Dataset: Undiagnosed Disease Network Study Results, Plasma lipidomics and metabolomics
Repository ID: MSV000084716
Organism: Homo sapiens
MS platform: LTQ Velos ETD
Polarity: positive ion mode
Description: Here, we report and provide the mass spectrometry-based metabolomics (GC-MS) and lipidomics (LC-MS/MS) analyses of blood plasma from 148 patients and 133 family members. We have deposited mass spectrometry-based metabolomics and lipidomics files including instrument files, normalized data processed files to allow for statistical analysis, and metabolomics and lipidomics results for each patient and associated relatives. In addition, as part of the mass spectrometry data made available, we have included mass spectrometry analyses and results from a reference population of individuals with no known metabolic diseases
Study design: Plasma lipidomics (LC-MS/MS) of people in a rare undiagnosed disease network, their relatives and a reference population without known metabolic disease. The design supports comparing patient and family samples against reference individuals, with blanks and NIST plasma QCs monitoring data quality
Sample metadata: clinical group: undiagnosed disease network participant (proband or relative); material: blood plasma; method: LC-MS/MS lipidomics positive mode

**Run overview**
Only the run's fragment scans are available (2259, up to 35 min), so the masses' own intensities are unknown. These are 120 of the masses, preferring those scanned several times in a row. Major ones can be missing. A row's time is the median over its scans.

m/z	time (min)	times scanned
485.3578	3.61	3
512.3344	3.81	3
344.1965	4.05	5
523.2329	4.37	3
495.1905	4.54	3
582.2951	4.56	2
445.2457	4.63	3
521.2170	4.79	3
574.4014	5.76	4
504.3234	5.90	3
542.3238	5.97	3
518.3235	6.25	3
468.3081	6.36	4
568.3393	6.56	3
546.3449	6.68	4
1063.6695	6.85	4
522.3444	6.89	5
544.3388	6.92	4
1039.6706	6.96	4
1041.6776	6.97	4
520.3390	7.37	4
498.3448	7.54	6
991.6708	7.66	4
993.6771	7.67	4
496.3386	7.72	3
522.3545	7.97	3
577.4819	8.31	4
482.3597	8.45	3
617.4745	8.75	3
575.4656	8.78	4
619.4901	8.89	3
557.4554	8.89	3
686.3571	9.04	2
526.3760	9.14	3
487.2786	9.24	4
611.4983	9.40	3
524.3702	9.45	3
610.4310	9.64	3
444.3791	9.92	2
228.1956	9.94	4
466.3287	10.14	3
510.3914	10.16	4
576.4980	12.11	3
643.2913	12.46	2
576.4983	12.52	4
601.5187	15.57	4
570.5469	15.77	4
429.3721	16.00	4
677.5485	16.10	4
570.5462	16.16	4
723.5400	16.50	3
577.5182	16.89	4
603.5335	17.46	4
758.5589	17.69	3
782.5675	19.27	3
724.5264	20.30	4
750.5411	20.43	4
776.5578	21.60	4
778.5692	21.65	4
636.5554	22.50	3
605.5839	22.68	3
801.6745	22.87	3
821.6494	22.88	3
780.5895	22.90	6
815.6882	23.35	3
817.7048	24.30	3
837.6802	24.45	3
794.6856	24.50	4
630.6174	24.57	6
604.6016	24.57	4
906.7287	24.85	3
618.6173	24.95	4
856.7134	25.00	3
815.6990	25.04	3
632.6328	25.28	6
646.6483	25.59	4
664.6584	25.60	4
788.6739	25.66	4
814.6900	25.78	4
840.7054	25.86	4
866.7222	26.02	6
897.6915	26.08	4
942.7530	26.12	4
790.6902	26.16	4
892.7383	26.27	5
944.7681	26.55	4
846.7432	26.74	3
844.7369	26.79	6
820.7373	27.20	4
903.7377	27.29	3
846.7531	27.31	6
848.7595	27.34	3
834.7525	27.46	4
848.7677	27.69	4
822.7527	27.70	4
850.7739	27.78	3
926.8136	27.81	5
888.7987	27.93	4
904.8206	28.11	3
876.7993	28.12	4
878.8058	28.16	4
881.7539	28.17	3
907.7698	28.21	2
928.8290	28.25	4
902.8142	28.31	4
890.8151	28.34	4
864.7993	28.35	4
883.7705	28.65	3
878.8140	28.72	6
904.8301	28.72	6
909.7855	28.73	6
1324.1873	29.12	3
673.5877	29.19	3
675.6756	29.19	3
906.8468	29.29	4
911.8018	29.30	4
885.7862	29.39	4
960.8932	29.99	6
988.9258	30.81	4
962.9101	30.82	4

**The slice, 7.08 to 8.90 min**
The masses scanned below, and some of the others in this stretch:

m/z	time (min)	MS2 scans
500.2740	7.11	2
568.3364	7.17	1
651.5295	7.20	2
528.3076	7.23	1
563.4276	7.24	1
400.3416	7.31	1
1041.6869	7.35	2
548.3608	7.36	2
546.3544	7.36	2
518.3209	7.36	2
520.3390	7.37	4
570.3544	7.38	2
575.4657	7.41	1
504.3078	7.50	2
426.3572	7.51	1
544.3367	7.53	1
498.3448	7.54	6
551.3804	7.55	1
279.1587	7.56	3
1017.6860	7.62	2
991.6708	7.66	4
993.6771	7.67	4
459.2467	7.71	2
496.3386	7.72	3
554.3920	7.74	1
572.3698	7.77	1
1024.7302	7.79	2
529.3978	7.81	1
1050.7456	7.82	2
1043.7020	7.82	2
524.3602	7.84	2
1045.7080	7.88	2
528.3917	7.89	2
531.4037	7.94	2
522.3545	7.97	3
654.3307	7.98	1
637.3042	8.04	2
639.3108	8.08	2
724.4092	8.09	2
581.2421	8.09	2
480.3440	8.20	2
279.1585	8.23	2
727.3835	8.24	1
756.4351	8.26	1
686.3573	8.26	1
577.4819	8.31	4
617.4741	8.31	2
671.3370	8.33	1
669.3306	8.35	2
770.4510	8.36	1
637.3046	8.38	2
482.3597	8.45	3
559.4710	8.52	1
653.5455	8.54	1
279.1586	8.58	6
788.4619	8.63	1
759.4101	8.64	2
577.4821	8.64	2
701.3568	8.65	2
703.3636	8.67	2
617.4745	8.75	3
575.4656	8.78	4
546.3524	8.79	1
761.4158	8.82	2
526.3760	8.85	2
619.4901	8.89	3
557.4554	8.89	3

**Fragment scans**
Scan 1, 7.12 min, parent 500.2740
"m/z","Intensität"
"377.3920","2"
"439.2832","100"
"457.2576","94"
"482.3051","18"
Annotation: Composition C23H44NNaO7P+; not identified further. A better scan would help confirm this.

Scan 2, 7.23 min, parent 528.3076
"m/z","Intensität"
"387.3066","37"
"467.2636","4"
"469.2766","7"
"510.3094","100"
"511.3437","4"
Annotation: Composition C27H47NO7P+; not identified further. A better scan would help confirm this. Some main peaks are unassigned, so the spectrum may be mixed.

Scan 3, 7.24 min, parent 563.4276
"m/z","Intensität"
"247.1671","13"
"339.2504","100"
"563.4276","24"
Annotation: Ion formula probably C32H60NaO6+. Estimated probability 0.69.
Annotated peaks: 563.4276 = C32H60NaO6+ (precursor) | 339.2504 = C18H36NaO4+ | 247.1671 = C14H24NaO2+

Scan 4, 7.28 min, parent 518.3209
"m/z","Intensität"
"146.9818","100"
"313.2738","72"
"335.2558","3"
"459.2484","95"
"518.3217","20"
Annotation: Tentatively the lipid LPC 16:0 (C24H50NO7P, [M+Na]+). Estimated probability 0.64.
Annotated peaks: 518.3217 = C24H50NNaO7P+ (precursor) | 459.2484 = C21H41NaO7P+ (C3H9N lost) | 313.2738 = C19H37O3+ | 146.9818 = C2H5NaO4P+

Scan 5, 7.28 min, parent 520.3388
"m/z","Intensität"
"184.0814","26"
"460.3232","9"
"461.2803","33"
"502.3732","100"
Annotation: Ion formula probably C26H51NO7P+. A better scan would help confirm this. Some main peaks are unassigned, so the spectrum may be mixed.

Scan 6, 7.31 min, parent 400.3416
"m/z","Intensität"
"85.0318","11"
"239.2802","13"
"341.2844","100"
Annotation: Composition C23H46NO4+; not identified further. Some main peaks are unassigned, so the spectrum may be mixed.

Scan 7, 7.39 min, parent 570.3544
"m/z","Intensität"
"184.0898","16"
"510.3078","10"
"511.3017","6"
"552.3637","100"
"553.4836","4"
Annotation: Composition C30H53NO7P+; not identified further. A better scan would help confirm this. Some main peaks are unassigned, so the spectrum may be mixed.

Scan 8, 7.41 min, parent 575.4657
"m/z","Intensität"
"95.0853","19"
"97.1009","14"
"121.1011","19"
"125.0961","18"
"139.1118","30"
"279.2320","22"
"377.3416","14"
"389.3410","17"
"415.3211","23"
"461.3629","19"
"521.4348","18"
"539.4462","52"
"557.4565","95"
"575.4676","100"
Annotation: Ion formula probably C36H63O5+. Estimated probability 0.68.
Annotated peaks: 575.4676 = C36H63O5+ (precursor) | 557.4565 = C36H61O4+ (H2O lost) | 539.4462 = C36H59O3+ (2 H2O lost) | 521.4348 = C36H57O2+ (3 H2O lost) | 461.3629 = C29H49O4+ | 415.3211 = C27H43O3+ | 389.3410 = C26H45O2+ | 377.3416 = C25H45O2+ | 279.2320 = C18H31O2+ | 139.1118 = C9H15O+ | 125.0961 = C8H13O+ | 121.1011 = C9H13+ | 97.1009 = C7H13+ | 95.0853 = C7H11+

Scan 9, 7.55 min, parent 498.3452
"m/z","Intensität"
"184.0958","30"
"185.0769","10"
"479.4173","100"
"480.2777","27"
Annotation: Composition C24H51NO7P+; not identified further. What was isolated is the M+2 isotope of that ion.

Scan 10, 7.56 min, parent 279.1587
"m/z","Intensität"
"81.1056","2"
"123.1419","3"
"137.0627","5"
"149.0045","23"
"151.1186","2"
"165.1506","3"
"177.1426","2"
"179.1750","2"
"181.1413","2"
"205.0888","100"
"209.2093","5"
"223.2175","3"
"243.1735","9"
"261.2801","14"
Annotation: Composition C16H23O4+; not identified further. A better scan would help confirm this. Some main peaks are unassigned, so the spectrum may be mixed.

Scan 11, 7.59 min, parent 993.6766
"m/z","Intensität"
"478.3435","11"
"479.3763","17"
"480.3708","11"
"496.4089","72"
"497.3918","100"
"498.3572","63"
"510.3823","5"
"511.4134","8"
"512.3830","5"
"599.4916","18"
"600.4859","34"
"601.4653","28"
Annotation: Ion formula probably C48H101N2O14P2+. What was isolated is the M+2 isotope of that ion. Estimated probability 0.81.

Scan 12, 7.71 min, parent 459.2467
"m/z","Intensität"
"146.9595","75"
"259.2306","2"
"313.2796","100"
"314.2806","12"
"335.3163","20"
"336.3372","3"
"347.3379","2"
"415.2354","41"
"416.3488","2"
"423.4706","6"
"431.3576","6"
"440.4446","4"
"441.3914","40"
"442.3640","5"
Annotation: Ion formula probably C21H41NaO7P+. A better scan would help confirm this.

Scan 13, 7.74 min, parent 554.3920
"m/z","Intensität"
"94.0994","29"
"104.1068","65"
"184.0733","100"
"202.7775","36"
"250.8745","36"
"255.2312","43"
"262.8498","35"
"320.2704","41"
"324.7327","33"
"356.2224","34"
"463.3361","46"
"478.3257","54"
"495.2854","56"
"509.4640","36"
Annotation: Ion formula probably C26H57N3O7P+. A better scan would help confirm this.

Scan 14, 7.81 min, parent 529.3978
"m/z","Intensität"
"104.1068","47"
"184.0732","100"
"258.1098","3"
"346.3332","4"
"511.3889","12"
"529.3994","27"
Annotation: Candidate ion formulas, none certain: C32H53N2O4+, score 0.76. If right, neutral C32H52N2O4, [M+H]+. Under C32H53N2O4+: assigned product ions: 511.3889 C32H51N2O3+, 104.1068 C5H14NO+. Neutral losses: H2O to 511.3889.

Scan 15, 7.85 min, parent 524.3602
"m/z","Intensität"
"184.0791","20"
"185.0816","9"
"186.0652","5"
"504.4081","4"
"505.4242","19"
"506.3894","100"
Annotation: Ion formula probably C26H53NO7P+. What was isolated is the M+2 isotope of that ion.

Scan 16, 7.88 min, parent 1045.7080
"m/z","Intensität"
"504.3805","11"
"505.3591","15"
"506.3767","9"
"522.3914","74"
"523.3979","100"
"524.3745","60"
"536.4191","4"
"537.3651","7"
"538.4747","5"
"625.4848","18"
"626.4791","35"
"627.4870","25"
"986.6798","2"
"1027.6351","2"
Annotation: Ion formula probably C52H105N2O14P2+. What was isolated is the M+2 isotope of that ion.

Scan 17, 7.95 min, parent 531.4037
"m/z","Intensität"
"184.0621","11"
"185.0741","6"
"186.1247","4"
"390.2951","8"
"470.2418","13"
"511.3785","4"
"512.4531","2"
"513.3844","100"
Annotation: Ion formula probably C33H55O5+. A better scan would help confirm this. Some main peaks are unassigned, so the spectrum may be mixed.

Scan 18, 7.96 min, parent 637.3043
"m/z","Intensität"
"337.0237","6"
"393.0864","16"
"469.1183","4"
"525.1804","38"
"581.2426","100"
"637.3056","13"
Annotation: Ion formula probably C33H51O8P2+. Another ion of the same compound would help confirm this. Estimated probability 0.68.
Annotated peaks: 637.3056 = C33H51O8P2+ (precursor) | 581.2426 = C29H43O8P2+ (C4H8 lost) | 525.1804 = C25H35O8P2+ | 469.1183 = C21H27O8P2+ | 393.0864 = C15H23O8P2+ | 337.0237 = C11H15O8P2+

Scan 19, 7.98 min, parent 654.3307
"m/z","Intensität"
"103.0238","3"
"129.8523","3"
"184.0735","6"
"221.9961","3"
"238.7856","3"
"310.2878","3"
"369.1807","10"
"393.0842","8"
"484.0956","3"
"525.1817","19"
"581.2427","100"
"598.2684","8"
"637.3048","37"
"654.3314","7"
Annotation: Ion formula probably C33H54NO8P2+. Estimated probability 0.58.
Annotated peaks: 654.3314 = C33H54NO8P2+ (precursor) | 637.3048 = C33H51O8P2+ (NH3 lost) | 598.2684 = C29H46NO8P2+ (C4H8 lost) | 581.2427 = C29H43O8P2+ (C4H11N lost) | 525.1817 = C25H35O8P2+ | 184.0735 = C5H15NO4P+
Chance of each structure for C33H50O8P2 [M+NH4]+: CC(C)(C)c1ccc(OP2(=O)OCC3(CO2)COP(=O)(Oc2ccc(C(C)(C)C)cc2C(C)(C)C)OC3)c(C(C)(C)C)c1, p=0.33 | not listed, p=0.67

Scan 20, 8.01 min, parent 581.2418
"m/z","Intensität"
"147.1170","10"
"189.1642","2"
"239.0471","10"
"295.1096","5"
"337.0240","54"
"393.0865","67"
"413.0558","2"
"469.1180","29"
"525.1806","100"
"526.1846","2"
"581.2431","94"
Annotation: Candidate ion formulas, none certain: C29H43O8P2+, score 0.16. Neutral losses: C4H8 to 525.1806. Fragments with one fitting formula: 147.1170 C11H15+.

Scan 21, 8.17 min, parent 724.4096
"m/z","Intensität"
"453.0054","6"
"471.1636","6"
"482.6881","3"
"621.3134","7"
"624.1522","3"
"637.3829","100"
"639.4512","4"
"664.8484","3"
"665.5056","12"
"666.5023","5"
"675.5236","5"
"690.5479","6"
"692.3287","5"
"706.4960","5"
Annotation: Candidate ion formulas, none certain: C34H62NO15+, score 0.09.

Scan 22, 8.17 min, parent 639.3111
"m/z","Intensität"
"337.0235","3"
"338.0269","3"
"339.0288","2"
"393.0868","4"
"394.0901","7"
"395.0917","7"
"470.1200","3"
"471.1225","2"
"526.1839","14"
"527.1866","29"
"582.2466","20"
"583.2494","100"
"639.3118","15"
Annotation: Candidate ion formulas, none certain: C31H47N2O12+, score 0.13. Neutral losses: C4H8 to 583.2494.

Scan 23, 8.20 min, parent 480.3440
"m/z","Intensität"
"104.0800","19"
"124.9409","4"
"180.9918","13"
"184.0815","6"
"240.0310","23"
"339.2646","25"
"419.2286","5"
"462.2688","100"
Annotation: Ion formula probably C24H51NO6P+. A better scan would help confirm this.

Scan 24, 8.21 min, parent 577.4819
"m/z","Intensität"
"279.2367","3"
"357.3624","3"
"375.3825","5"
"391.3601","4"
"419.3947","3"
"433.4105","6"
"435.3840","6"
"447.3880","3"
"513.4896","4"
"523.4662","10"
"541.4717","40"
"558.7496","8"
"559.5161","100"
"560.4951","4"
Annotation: Composition C36H65O5+; not identified further. A better scan would help confirm this. Some main peaks are unassigned, so the spectrum may be mixed.

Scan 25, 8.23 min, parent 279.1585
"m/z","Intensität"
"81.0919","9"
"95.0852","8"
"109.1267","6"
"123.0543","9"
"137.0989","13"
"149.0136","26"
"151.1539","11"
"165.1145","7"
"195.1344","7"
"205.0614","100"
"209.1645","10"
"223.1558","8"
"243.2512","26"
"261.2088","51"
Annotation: Composition C16H23O4+; not identified further. A better scan would help confirm this. Some main peaks are unassigned, so the spectrum may be mixed.

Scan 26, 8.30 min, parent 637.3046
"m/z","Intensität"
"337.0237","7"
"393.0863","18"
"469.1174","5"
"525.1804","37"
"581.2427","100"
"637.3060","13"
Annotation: Candidate ion formulas, none certain: C29H49O15+, score 0.72. If right, neutral C29H48O15, [M+H]+. Under C29H49O15+: assigned product ions: 581.2427 C25H41O15+, 525.1804 C21H33O15+, 469.1174 C17H25O15+, 393.0863 C11H21O15+. Neutral losses: C4H8 to 581.2427.

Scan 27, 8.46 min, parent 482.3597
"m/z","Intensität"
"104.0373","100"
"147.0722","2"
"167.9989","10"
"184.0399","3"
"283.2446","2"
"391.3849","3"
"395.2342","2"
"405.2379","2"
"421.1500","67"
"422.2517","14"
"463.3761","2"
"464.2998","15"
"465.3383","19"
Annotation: Composition C24H53NO6P+; not identified further. A better scan would help confirm this.

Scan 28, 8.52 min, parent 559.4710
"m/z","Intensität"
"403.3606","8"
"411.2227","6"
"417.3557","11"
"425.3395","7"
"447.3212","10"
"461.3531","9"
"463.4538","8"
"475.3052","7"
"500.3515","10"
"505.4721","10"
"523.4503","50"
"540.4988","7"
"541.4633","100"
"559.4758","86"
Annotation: Candidate ion formulas, none certain: C36H63O4+, score 0.89. If right, neutral C36H62O4, [M+H]+. Under C36H63O4+: assigned product ions: 541.4633 C36H61O3+, 523.4503 C36H59O2+. Neutral losses: 2 H2O to 523.4503.

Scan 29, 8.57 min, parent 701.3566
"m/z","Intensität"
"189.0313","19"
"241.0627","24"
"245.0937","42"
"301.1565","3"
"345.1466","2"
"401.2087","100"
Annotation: Ion formula probably C35H59O10P2+. Estimated probability 0.75.
Annotated peaks: 401.2087 = C20H34O6P+ | 245.0937 = C11H18O4P+ | 241.0627 = C11H14O4P+ | 189.0313 = C7H10O4P+

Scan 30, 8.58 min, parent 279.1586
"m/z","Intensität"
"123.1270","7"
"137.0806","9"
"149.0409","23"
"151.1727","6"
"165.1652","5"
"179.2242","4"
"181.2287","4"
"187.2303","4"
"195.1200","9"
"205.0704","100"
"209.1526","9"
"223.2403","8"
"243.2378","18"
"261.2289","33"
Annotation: Ion formula probably C16H23O4+. Some main peaks are unassigned, so the spectrum may be mixed.

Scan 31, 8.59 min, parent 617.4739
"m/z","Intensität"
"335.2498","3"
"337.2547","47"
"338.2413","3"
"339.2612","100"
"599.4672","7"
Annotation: Ion formula probably C36H66NaO6+. Another ion of the same compound would help confirm this.

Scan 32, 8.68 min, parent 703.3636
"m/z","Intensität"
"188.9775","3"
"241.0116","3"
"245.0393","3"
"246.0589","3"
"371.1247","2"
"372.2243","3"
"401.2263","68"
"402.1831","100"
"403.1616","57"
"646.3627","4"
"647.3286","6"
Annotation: Ion formula probably C35H59O10P2+. What was isolated is the M+2 isotope of that ion.

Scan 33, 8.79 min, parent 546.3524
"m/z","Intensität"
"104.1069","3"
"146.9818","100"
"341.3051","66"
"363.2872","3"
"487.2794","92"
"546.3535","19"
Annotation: Probably LPC 18:0, C26H54NO7P, as [M+Na]+. Estimated probability 0.74.
Annotated peaks: 546.3535 = C26H54NNaO7P+ (precursor) | 487.2794 = C23H45NaO7P+ (C3H9N lost) | 341.3051 = C21H41O3+ | 146.9818 = C2H5NaO4P+

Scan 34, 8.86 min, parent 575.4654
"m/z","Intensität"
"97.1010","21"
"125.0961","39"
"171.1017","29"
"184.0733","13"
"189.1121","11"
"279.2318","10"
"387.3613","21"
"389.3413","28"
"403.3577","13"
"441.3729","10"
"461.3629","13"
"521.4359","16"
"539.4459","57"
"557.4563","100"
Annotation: Composition C36H63O5+; not identified further. Estimated probability 0.96.
Annotated peaks: 557.4563 = C36H61O4+ (H2O lost) | 539.4459 = C36H59O3+ (2 H2O lost) | 521.4359 = C36H57O2+ (3 H2O lost) | 461.3629 = C29H49O4+ | 441.3729 = C30H49O2+ | 403.3577 = C27H47O2+ | 389.3413 = C26H45O2+ | 387.3613 = C27H47O+ | 279.2318 = C18H31O2+ | 189.1121 = C9H17O4+ | 171.1017 = C9H15O3+ | 125.0961 = C8H13O+ | 97.1010 = C7H13+

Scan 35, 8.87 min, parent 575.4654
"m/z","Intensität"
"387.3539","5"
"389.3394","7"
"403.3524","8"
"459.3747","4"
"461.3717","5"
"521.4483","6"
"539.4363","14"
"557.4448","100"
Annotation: Composition C36H63O5+; not identified further. A better scan would help confirm this. Some main peaks are unassigned, so the spectrum may be mixed.

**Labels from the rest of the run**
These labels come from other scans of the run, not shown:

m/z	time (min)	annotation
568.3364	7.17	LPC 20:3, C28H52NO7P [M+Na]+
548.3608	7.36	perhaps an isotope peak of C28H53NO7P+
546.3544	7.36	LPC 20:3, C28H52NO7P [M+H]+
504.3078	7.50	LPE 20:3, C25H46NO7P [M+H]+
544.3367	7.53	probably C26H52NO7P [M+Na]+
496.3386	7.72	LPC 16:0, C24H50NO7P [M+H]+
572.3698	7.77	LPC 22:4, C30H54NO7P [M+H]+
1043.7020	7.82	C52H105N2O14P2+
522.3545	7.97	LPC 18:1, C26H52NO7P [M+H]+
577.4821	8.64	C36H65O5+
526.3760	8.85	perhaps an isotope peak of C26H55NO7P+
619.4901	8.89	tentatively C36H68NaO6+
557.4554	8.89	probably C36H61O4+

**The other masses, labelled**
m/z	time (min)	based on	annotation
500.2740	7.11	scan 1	probably C23H44NNaO7P+
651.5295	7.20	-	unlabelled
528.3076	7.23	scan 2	probably C27H47NO7P+ (the spectrum may be mixed)
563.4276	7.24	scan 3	tentatively C32H60NaO6+
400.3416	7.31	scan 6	probably C23H46NO4+ (the spectrum may be mixed)
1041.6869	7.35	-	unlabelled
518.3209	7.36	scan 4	tentatively LPC 16:0, C24H50NO7P [M+Na]+
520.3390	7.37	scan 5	tentatively C26H51NO7P+ (the spectrum may be mixed)
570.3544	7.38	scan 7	probably C30H53NO7P+ (the spectrum may be mixed)
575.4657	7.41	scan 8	tentatively C36H63O5+
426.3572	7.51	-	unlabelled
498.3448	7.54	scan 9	perhaps an isotope peak of C24H51NO7P+
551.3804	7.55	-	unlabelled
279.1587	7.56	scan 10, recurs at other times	probably C16H23O4+ (the spectrum may be mixed) (perhaps background, or a peak's tail)
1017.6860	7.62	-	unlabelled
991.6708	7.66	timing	probably [2M+H]+ of the molecule that gives 496.3386 (LPC 16:0)
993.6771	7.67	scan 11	perhaps an isotope peak of C48H101N2O14P2+
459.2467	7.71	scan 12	tentatively C21H41NaO7P+
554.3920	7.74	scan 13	tentatively C26H57N3O7P+
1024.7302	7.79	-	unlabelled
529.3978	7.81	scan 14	unlabelled
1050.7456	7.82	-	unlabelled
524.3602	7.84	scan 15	perhaps an isotope peak of C26H53NO7P+
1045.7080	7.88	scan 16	perhaps an isotope peak of C52H105N2O14P2+
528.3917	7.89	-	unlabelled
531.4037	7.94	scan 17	tentatively C33H55O5+ (the spectrum may be mixed)
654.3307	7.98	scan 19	tentatively C33H54NO8P2+
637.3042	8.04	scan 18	tentatively C33H51O8P2+
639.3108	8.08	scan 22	unlabelled
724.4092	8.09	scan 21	unlabelled
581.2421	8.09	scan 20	unlabelled
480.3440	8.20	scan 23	tentatively C24H51NO6P+
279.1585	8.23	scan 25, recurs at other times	probably C16H23O4+ (the spectrum may be mixed) (perhaps background, or a peak's tail)
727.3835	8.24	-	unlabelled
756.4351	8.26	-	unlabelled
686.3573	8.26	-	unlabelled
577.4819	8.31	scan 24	probably C36H65O5+ (the spectrum may be mixed)
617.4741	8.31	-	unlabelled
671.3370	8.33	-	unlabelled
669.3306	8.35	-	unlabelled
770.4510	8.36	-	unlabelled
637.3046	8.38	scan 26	unlabelled
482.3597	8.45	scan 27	probably C24H53NO6P+
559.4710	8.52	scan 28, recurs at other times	unlabelled (perhaps background, or a peak's tail)
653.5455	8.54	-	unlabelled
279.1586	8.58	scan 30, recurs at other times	tentatively C16H23O4+ (the spectrum may be mixed) (perhaps background, or a peak's tail)
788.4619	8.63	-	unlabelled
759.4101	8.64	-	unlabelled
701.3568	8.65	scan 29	tentatively C35H59O10P2+
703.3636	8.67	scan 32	perhaps an isotope peak of C35H59O10P2+
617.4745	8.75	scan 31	tentatively C36H66NaO6+
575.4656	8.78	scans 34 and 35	C36H63O5+
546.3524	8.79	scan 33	likely LPC 18:0, C26H54NO7P [M+Na]+
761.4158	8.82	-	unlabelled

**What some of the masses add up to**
- At 7.72 min, 2 masses probably come from one molecule, LPC 16:0 (C24H50NO7P): 496.3386 [M+H]+ and 991.6708 [2M+H]+.